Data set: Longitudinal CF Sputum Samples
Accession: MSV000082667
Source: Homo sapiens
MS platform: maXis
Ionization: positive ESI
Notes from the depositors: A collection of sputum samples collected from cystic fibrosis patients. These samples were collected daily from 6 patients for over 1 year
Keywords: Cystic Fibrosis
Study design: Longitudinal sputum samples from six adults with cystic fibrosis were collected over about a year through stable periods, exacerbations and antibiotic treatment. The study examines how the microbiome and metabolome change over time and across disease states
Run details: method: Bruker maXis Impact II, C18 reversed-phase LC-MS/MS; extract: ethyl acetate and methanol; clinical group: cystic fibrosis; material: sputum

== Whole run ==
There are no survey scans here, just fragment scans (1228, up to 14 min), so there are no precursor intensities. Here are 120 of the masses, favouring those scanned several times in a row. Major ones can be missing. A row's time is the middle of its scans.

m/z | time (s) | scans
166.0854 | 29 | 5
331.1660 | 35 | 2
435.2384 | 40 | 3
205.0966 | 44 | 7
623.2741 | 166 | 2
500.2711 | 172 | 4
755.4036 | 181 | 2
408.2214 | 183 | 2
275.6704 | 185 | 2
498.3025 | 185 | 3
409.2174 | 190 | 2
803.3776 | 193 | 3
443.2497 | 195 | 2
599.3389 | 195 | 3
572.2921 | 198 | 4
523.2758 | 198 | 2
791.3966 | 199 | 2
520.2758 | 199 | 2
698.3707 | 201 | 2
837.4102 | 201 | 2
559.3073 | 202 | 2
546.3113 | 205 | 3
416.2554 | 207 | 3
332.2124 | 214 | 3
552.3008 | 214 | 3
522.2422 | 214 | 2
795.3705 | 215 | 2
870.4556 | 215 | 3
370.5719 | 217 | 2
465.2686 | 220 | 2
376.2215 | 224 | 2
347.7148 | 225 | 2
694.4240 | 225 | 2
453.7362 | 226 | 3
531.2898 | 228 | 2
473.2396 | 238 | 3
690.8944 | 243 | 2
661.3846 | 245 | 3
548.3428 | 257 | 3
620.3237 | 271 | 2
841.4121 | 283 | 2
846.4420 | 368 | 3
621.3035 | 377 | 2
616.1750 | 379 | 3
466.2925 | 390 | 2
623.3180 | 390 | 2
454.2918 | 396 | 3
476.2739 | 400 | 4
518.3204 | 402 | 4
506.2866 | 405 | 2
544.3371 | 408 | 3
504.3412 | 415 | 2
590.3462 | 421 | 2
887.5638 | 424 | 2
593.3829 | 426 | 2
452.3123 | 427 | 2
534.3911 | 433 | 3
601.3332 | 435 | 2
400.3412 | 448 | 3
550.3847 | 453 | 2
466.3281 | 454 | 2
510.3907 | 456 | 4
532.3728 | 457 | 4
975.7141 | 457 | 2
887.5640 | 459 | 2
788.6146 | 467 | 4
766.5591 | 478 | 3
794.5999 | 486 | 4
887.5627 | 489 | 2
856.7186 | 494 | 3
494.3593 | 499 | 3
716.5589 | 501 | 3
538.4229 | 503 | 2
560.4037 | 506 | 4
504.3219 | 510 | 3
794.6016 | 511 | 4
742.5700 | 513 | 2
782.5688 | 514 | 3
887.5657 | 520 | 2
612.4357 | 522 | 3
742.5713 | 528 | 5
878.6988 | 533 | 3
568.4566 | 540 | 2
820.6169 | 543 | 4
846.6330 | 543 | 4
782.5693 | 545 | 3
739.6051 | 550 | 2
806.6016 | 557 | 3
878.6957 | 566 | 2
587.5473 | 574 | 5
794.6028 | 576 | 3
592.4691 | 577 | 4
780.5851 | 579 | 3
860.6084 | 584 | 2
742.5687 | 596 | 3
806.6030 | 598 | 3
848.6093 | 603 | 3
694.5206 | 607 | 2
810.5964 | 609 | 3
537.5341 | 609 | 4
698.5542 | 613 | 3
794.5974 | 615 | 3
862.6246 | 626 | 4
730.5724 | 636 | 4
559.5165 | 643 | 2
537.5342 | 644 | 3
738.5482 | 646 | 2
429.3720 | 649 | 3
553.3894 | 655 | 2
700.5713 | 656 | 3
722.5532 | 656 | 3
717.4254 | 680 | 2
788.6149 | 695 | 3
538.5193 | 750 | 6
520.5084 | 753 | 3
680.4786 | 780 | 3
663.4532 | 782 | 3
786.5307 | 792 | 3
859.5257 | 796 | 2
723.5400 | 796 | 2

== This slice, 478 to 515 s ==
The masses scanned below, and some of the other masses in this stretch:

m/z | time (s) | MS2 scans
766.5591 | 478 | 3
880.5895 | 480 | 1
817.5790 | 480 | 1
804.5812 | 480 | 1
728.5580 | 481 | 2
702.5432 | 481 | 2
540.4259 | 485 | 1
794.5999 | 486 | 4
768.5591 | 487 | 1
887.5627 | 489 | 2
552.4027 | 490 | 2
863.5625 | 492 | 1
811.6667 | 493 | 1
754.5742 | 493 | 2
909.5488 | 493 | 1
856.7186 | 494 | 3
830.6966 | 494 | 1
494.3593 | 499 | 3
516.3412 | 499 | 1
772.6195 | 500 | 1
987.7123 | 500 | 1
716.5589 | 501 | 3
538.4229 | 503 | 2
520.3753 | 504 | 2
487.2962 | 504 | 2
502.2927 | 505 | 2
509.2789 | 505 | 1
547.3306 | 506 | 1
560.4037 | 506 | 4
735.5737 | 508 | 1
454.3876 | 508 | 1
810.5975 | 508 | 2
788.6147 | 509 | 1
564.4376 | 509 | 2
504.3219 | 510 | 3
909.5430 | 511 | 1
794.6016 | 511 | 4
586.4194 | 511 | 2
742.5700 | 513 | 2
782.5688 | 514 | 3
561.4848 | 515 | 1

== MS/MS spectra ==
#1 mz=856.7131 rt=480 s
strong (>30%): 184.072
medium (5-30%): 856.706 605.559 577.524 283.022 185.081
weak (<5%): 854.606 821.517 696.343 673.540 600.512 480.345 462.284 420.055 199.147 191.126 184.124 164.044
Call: Level 3: PC O-42:2 | C50H98NO7P | [M+H]+.
Annotated peaks: 856.706: precursor | 605.559: C36H78O4P+ | 480.345: C24H51NO6P+ | 199.147: C15H19+ | 191.126: C9H19O4+ | 185.081: C9H13O4+ | 184.072: C5H15NO4P+

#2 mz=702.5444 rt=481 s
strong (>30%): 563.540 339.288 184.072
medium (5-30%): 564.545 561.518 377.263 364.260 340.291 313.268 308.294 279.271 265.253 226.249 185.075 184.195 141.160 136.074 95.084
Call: Composition C39H77NO7P+; not identified further. Class: Glycerophospholipids.
Annotated peaks: 561.518: C37H69O3+ | 339.288: C21H39O3+ | 308.294: C20H38NO+ | 265.253: C18H33O+ | 184.072: C5H15NO4P+ | 136.074: C8H10NO+ | 95.084: C7H11+

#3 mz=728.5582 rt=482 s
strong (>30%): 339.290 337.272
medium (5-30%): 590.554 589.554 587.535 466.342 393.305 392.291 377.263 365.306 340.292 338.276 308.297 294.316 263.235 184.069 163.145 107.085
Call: Composition C41H79NO7P+; not identified further.
Annotated peaks: 589.554: C39H73O3+ | 587.535: C39H71O3+ | 466.342: C27H49NO3P+ | 339.290: C24H37N+• | 337.272: C21H37O3+ | 263.235: C18H31O+ | 107.085: C8H11+

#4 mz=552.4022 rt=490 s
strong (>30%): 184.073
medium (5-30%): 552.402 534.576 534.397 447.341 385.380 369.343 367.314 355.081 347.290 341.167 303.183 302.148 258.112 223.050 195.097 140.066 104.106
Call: Lipid: LPC 20:0 (C28H58NO7P, [M+H]+).
Annotated peaks: 552.402: precursor | 302.148: C14H25NO4P+ | 223.050: C11H12O3P+ | 184.073: C5H15NO4P+ | 104.106: C5H14NO+

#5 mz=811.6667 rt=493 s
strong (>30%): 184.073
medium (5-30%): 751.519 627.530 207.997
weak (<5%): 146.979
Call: C47H92N2O6P+; most likely C47H91N2O6P as [M+H]+. No structure assigned. Class: Sphingolipids.
Annotated peaks: 184.073: C5H15NO4P+

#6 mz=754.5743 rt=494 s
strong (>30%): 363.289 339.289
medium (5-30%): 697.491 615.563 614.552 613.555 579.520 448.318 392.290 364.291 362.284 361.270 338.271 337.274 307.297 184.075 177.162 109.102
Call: Composition C43H81NO7P+; not identified further. Class: Glycerophospholipids.
Annotated peaks: 615.563: C41H75O3+ | 613.555: C41H73O3+ | 448.318: C23H47NO5P+ | 363.289: C23H39O3+ | 362.284: C26H36N+ | 361.270: C23H37O3+ | 339.289: C21H39O3+ | 307.297: C21H39O+ | 184.075: C12H10NO+ | 177.162: C13H21+ | 109.102: C8H13+

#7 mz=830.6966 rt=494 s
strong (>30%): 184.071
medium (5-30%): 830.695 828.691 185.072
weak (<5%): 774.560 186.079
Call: Level 3: PC O-40:1 | C48H96NO7P | [M+H]+.
Annotated peaks: 830.695: precursor | 184.071: C5H15NO4P+

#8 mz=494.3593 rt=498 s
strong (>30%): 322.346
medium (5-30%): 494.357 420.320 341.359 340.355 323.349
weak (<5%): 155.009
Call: C25H52NO6P, seen as [M+H]+: LPE O-20:1.
Annotated peaks: 494.357: precursor | 420.320: C22H47NO4P+ | 340.355: C22H46NO+ | 322.346: C22H44N+ | 155.009: C3H8O5P+

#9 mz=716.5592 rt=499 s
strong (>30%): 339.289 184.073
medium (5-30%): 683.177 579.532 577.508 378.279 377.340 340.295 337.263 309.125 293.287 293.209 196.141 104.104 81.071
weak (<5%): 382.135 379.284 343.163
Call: Lipid: PC O-32:2 (C40H78NO7P, [M+H]+).
Annotated peaks: 579.532: C37H71O4+ | 378.279: C26H36NO+ | 377.340: C25H45O2+ | 343.163: C17H28O5P+ | 339.289: C21H39O3+ | 293.209: C18H29O3+ | 184.073: C5H15NO4P+

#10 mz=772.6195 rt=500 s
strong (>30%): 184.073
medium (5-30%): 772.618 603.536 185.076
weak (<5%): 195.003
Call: Lipid: PC O-36:2 (C44H86NO7P, [M+H]+).
Annotated peaks: 772.618: precursor | 195.003: C5H8O6P+ | 184.073: C5H15NO4P+

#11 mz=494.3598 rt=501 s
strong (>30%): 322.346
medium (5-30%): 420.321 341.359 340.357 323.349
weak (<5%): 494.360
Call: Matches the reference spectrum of LPE O-20:1: C25H52NO6P, ion [M+H]+.
Annotated peaks: 494.360: precursor | 420.321: C22H47NO4P+ | 340.357: C22H46NO+ | 322.346: C22H44N+

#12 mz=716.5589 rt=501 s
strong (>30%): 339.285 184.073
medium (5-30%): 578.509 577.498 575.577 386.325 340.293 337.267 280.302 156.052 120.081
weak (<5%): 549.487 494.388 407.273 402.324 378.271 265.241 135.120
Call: ether phosphatidylcholine; PC O-32:2; C40H78NO7P; [M+H]+.
Annotated peaks: 578.509: C36H68NO4+ | 575.577: C39H75O2+ | 386.325: C22H44NO4+ | 184.073: C5H15NO4P+ | 120.081: C8H10N+

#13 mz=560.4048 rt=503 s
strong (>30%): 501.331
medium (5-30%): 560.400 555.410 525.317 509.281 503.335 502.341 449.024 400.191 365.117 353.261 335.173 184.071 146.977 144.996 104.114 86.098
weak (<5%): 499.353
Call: Likely the lipid LPC O-20:0 (C28H60NO6P, [M+Na]+). A better scan would help confirm this.
Annotated peaks: 560.400: precursor | 501.331: C25H51NaO6P+

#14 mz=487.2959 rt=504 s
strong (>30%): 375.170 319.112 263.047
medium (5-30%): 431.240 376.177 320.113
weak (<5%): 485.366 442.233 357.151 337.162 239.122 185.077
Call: Tentatively CC(C)(C)c1cc2c(c(C(C)(C)C)c1)OP(=O)(O)Oc1c(cc(C(C)(C)C)cc1C(C)(C)C)C2 (C29H43O4P, [M+H]+). A better scan would help confirm this.
Annotated peaks: 376.177: C21H29O4P+• | 375.170: C21H28O4P+
Chance of each structure for C29H43O4P [M+H]+: CC(C)(C)c1cc2c(c(C(C)(C)C)c1)OP(=O)(O)Oc1c(cc(C(C)(C)C)cc1C(C)(C)C)C2 (0.53) | not listed (0.47)

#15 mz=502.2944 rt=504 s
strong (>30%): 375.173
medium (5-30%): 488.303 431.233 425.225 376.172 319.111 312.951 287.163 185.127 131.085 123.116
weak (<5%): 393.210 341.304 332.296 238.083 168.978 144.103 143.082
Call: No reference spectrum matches. Formula: undetermined. Fragments with one fitting formula: 131.085 C10H11+, 123.116 C9H15+.

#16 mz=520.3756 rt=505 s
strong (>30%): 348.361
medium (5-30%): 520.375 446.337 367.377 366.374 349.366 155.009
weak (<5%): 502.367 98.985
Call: Likely the lipid LPE O-22:2 (C27H54NO6P, [M+H]+).
Annotated peaks: 520.375: precursor | 446.337: C24H49NO4P+ | 348.361: C24H46N+ | 155.009: C3H8O5P+

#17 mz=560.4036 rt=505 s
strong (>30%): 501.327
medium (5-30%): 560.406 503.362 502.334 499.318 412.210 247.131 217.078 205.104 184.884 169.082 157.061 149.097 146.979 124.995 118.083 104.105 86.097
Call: Likely the lipid LPC O-20:0 (C28H60NO6P, [M+Na]+).
Annotated peaks: 560.406: precursor | 501.327: C25H51NaO6P+ | 169.082: C7H14NaO3+ | 86.097: C5H12N+

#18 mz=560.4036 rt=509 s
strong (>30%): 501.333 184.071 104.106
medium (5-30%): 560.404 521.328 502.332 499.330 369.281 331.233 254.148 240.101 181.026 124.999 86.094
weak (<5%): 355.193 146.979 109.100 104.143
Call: A weak lead: LPC O-22:3, C30H58NO6P, [M+H]+.
Annotated peaks: 560.404: precursor | 501.333: C27H50O6P+ | 184.071: C5H15NO4P+ | 124.999: C2H6O4P+ | 109.100: C8H13+ | 104.106: C5H14NO+

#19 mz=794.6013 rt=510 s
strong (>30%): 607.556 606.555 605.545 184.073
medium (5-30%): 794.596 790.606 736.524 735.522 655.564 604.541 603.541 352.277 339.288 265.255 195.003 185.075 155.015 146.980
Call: A weak lead: PC O-38:5, C46H84NO7P, [M+H]+. A better scan would help confirm this.
Annotated peaks: 794.596: precursor | 655.564: C43H75O4+ | 605.545: C39H73O4+ | 604.541: C35H75NO4P+ | 603.541: C36H76O4P+ | 339.288: C21H39O3+ | 195.003: C5H8O6P+ | 184.073: C5H15NO4P+

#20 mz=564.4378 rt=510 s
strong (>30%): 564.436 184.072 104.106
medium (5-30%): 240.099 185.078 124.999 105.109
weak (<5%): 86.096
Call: A weak lead: LPC O-22:1, C30H62NO6P, [M+H]+.
Annotated peaks: 564.436: precursor | 240.099: C8H19NO5P+ | 184.072: C5H15NO4P+ | 124.999: C2H6O4P+ | 104.106: C5H14NO+ | 86.096: C5H12N+

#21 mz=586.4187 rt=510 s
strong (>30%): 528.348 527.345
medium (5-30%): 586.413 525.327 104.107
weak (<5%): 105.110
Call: Elutes with scan 20, and the two masses fit one molecule, C30H62NO6P, as [M+H]+ there and [M+Na]+ here. Likely the lipid LPC O-22:1 (C30H62NO6P, [M+Na]+).
Annotated peaks: 586.413: precursor | 527.345: C27H53NaO6P+ | 104.107: C5H14NO+

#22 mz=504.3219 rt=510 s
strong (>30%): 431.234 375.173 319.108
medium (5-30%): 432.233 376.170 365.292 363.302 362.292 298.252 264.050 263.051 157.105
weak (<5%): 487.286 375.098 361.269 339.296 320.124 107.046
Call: Ion formula probably C29H47NO4P+. A better scan would help confirm this.

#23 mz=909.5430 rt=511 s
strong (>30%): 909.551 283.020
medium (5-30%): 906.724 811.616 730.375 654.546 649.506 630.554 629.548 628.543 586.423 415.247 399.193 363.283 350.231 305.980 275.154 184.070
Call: Likely the lipid PI 38:4 (C47H83O13P, [M+Na]+).
Annotated peaks: 909.551: precursor | 628.543: C41H72O4+• | 586.423: C36H58O6+• | 415.247: C25H35O5+ | 363.283: C21H40NaO3+

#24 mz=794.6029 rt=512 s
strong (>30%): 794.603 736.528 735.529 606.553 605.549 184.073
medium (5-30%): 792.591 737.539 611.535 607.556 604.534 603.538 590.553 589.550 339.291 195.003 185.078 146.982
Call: Ion formula probably C44H86NNaO7P+. Class: Glycerophospholipids.
Annotated peaks: 794.603: precursor | 737.539: C41H79NaO7P+ | 735.529: C41H77NaO7P+ | 605.549: C39H73O4+ | 339.291: C24H37N+• | 146.982: C2H5NaO4P+

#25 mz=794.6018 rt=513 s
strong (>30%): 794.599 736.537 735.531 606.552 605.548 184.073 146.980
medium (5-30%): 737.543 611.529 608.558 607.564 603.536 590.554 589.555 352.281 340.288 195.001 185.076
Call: Ion formula probably C44H86NNaO7P+. Class: Glycerophospholipids.
Annotated peaks: 794.599: precursor | 195.001: C3H9NaO6P+ | 146.980: C2H5NaO4P+

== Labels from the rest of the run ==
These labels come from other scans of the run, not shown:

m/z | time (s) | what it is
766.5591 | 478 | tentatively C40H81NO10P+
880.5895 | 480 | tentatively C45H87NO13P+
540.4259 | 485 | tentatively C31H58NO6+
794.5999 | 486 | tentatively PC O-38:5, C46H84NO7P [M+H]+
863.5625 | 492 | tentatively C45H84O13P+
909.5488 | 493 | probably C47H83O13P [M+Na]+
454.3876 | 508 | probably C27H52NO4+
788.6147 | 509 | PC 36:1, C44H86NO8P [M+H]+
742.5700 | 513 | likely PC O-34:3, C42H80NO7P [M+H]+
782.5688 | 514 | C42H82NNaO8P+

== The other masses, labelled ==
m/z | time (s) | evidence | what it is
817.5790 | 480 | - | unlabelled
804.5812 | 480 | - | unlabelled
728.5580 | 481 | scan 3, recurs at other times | C41H79NO7P+ (perhaps background, or a peak's tail)
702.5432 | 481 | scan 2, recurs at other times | C39H77NO7P+ (perhaps background, or a peak's tail)
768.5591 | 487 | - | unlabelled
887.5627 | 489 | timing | probably [M+H]+ of the molecule that gives 909.5488 (C47H83O13P)
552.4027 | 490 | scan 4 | LPC 20:0, C28H58NO7P [M+H]+
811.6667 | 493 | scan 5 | probably C47H91N2O6P [M+H]+
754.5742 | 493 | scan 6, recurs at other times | C43H81NO7P+ (perhaps background, or a peak's tail)
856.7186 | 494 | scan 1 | PC O-42:2, C50H98NO7P [M+H]+
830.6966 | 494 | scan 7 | PC O-40:1, C48H96NO7P [M+H]+
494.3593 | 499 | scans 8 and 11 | putatively LPE O-20:1, C25H52NO6P [M+H]+
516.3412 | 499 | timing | probably [M+Na]+ of the molecule that gives 494.3593 (putatively LPE O-20:1)
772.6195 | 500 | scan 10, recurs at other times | PC O-36:2, C44H86NO7P [M+H]+ (perhaps background, or a peak's tail)
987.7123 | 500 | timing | probably [2M+H]+ of the molecule that gives 494.3593 (putatively LPE O-20:1)
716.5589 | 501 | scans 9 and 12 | PC O-32:2, C40H78NO7P [M+H]+
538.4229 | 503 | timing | probably [M+H]+ of the molecule that gives 560.4037 (likely LPC O-20:0)
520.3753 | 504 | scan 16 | likely LPE O-22:2, C27H54NO6P [M+H]+
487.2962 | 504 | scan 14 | tentatively CC(C)(C)c1cc2c(c(C(C)(C)C)c1)OP(=O)(O)Oc1c(cc(C(C)(C)C)cc1C(C)(C)C)C2, C29H43O4P [M+H]+, usually a lab contaminant
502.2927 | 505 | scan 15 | unlabelled
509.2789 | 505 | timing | probably [M+Na]+ of the molecule that gives 487.2962 (C29H43O4P), usually a lab contaminant
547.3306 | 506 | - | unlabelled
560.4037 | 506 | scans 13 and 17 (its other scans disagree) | likely LPC O-20:0, C28H60NO6P [M+Na]+
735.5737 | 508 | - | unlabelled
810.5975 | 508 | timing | probably [M+Na]+ of the molecule that gives 788.6147 (PC 36:1)
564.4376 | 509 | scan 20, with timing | probably [M+H]+ of the molecule that gives 586.4194 (likely LPC O-22:1)
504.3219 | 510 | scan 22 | tentatively C29H47NO4P+
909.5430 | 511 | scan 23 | likely PI 38:4, C47H83O13P [M+Na]+
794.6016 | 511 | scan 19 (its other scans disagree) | tentatively PC O-38:5, C46H84NO7P [M+H]+
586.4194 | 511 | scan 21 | likely LPC O-22:1, C30H62NO6P [M+Na]+
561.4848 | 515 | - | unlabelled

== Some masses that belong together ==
- At 493 s, 2 masses probably come from one molecule, C47H83O13P: 909.5488 [M+Na]+ and 887.5627 [M+H]+.
- At 499 s, 3 masses probably come from one molecule, putatively LPE O-20:1 (C25H52NO6P): 494.3593 [M+H]+, 516.3412 [M+Na]+ and 987.7123 [2M+H]+.
- At 504 s, 2 masses probably come from one molecule, tentatively CC(C)(C)c1cc2c(c(C(C)(C)C)c1)OP(=O)(O)Oc1c(cc(C(C)(C)C)cc1C(C)(C)C)C2 (C29H43O4P), usually a lab contaminant: 487.2962 [M+H]+ and 509.2789 [M+Na]+.
- At 506 s, 2 masses probably come from one molecule, likely LPC O-20:0 (C28H60NO6P): 560.4037 [M+Na]+ and 538.4229 [M+H]+.
- At 509 s, 2 masses probably come from one molecule, PC 36:1 (C44H86NO8P): 788.6147 [M+H]+ and 810.5975 [M+Na]+.
- At 511 s, 2 masses probably come from one molecule, likely LPC O-22:1 (C30H62NO6P): 586.4194 [M+Na]+ and 564.4376 [M+H]+.